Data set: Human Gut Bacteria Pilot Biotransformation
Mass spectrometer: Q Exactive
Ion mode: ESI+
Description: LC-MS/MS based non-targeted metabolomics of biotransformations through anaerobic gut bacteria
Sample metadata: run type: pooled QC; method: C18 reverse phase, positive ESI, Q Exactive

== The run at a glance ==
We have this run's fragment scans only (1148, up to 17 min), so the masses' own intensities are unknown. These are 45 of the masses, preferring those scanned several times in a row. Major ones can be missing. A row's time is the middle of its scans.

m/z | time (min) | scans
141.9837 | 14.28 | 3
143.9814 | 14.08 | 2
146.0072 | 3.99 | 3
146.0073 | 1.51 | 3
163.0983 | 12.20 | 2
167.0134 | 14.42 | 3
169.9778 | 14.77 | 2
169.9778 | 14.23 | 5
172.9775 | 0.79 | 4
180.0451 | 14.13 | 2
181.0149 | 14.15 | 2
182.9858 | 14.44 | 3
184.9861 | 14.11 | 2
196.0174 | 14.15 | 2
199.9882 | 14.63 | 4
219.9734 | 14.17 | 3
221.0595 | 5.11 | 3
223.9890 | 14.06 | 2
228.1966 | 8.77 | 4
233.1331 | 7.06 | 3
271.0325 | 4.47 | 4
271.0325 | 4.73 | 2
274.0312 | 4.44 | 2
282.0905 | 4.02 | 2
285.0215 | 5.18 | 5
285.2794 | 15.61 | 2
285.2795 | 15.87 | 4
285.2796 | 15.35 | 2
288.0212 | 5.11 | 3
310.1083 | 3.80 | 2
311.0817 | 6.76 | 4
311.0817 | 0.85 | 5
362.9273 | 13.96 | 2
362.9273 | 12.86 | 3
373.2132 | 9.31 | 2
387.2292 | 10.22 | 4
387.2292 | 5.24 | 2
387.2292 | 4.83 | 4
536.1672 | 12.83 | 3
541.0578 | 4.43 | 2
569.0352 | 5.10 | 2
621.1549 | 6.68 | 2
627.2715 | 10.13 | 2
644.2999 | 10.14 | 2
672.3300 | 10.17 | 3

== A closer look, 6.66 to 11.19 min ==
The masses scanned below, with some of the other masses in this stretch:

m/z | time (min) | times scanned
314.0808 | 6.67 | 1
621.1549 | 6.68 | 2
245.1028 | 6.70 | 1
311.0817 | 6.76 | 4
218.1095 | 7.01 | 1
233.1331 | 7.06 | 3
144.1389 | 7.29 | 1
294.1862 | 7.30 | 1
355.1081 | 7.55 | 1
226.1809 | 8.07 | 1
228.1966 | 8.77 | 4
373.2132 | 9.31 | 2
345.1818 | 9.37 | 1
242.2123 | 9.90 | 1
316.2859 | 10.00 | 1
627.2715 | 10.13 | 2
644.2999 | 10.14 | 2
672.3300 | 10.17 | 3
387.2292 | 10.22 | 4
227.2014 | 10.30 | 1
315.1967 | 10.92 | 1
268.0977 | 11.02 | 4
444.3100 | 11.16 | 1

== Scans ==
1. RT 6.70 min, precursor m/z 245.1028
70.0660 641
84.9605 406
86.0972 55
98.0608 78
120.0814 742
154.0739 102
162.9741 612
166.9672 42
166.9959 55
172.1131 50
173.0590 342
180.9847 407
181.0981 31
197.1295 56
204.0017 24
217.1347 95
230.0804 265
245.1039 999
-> Fragments with one fitting formula: 120.0814 C8H10N+, 98.0608 C5H8NO+, 86.0972 C5H12N+.

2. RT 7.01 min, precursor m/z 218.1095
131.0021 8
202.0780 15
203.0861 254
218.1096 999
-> Likely formula C12H12FN3 ([M+H]+, ion C12H13FN3+).
Fragment ions: 202.0780: C11H9FN3+; 203.0861: C11H10FN3+•; 218.1096: C12H13FN3+ (precursor)

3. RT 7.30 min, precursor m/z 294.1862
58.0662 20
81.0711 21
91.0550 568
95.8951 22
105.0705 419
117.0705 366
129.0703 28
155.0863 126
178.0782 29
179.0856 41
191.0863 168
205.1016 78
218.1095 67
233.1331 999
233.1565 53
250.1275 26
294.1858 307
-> Ion formula C20H24NO+; adduct and structure open. Class: Dibenzocycloheptenes.
Fragment ions: 91.0550: C7H7+; 105.0705: C8H9+; 117.0705: C9H9+; 155.0863: C12H11+; 179.0856: C14H11+; 191.0863: C15H11+; 205.1016: C16H13+; 233.1331: C18H17+; 294.1858: C20H24NO+ (precursor)

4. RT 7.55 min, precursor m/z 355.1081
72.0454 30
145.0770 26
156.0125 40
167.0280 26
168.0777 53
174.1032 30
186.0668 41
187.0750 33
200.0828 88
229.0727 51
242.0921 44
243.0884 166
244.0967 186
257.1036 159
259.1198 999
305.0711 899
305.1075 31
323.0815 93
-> Likely formula C14H18N4O5S ([M+H]+, ion C14H19N4O5S+).
Fragment ions: 168.0777: C7H10N3O2+; 186.0668: C10H8N3O+; 200.0828: C11H10N3O+; 229.0727: C11H9N4O2+; 243.0884: C12H11N4O2+; 244.0967: C12H12N4O2+•; 257.1036: C13H13N4O2+; 259.1198: C13H15N4O2+; 305.0711: C13H13N4O3S+; 323.0815: C13H15N4O4S+

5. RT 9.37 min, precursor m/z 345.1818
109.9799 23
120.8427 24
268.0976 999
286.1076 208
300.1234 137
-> Tentative composition C19H25N2O4+.
Fragment ions: 268.0976: C16H14NO3+
Structure candidates for C19H21NO4 [M+NH4]+, most likely first: CCCOC(=O)c1cccc(N2C(=O)C3C4CCC(C4)C3C2=O)c1 12%; CC(C)OC(=O)c1cccc(N2C(=O)C3C4CCC(C4)C3C2=O)c1 8%; CC(C)OC(=O)c1cc2cc3c4c(c2oc1=O)CCCN4CCC3 4%; other 76%

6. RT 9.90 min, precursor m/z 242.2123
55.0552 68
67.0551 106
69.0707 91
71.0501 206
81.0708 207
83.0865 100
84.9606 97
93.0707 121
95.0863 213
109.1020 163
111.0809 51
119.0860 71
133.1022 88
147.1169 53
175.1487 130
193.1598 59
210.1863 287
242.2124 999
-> Likely formula C14H27NO2 ([M+H]+, ion C14H28NO2+).
Fragment ions: 55.0552: C4H7+; 67.0551: C5H7+; 69.0707: C5H9+; 71.0501: C4H7O+; 81.0708: C6H9+; 83.0865: C6H11+; 93.0707: C7H9+; 95.0863: C7H11+; 109.1020: C8H13+; 111.0809: C7H11O+; 119.0860: C9H11+; 133.1022: C10H13+; 147.1169: C11H15+; 175.1487: C13H19+; 193.1598: C13H21O+; 210.1863: C13H24NO+; 242.2124: C14H28NO2+ (precursor)
Structure candidates for C14H27NO2 [M+H]+, most likely first: methyl (Z)-13-aminotridec-8-enoate, COC(=O)CCCCCCC=CCCCCN 54%; other 46%

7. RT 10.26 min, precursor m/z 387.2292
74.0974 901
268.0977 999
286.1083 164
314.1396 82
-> Likely formula C22H30N2O4 ([M+H]+, ion C22H31N2O4+).
Fragment ions: 74.0974: C4H12N+; 286.1083: C16H16NO4+; 314.1396: C18H20NO4+

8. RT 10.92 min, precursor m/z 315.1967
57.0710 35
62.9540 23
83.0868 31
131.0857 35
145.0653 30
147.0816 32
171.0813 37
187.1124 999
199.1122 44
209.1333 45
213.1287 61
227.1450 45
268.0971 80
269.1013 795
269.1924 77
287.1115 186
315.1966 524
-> Tentatively CC(C)c1ccc2c(c1)C(=O)CC1C(C)(C(=O)O)CCCC21C or a related isomer (C20H26O3, [M+H]+). Class: Prenol lipids.
Fragment ions: 187.1124: C13H15O+; 199.1122: C14H15O+; 209.1333: C16H17+; 213.1287: C15H17O+; 227.1450: C16H19O+; 315.1966: C20H27O3+ (precursor)
Structure candidates for C20H26O3 [M+H]+, most likely first: CC(C)c1ccc2c(c1)C(=O)CC1C(C)(C(=O)O)CCCC21C 30%; CC(C)c1ccc2c(c1)C(=O)CC1C(C)(OC=O)CCCC21C 11%; C=CCOc1ccc2c(c1)C1(C)CCCC(C)(C(=O)O)C1CC2 7%; CC(C)c1ccc2c(c1)C(=O)CC1(C)C(C(=O)O)CCCC21C 6%; CC(C)c1ccc2c(c1)C(=O)CC1C(C)(C)CCCC21C(=O)O 5%; other 41%

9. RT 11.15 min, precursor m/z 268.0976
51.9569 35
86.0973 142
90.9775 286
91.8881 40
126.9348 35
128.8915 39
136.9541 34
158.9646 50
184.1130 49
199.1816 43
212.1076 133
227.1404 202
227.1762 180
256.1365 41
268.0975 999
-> Tentative composition C16H14NO3+.

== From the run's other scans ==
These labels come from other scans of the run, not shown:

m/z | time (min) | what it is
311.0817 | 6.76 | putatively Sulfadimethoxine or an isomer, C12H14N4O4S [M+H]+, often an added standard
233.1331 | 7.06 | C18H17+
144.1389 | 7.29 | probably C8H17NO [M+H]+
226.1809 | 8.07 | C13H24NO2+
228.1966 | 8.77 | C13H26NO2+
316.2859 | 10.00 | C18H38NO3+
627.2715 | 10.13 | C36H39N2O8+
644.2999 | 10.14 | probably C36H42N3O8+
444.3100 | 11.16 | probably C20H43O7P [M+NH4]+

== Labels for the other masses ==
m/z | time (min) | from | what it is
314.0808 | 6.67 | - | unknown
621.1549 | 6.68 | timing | probably [2M+H]+ of the molecule that gives 311.0817 (putatively Sulfadimethoxine or an isomer), often an added standard
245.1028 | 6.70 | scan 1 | unknown
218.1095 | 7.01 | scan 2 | probably C12H12FN3 [M+H]+
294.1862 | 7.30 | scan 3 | C20H24NO+
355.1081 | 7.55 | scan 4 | probably C14H18N4O5S [M+H]+
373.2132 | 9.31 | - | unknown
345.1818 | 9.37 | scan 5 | tentatively C19H25N2O4+
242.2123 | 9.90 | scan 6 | probably C14H27NO2 [M+H]+
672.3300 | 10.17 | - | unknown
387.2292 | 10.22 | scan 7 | probably C22H30N2O4 [M+H]+
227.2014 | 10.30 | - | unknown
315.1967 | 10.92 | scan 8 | tentatively CC(C)c1ccc2c(c1)C(=O)CC1C(C)(C(=O)O)CCCC21C or an isomer, C20H26O3 [M+H]+
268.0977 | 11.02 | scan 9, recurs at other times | tentatively C16H14NO3+ (perhaps background, or a peak's tail)

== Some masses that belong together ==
- At 6.76 min, 2 masses probably come from one molecule, putatively Sulfadimethoxine or an isomer (C12H14N4O4S), often an added standard: 311.0817 [M+H]+ and 621.1549 [2M+H]+.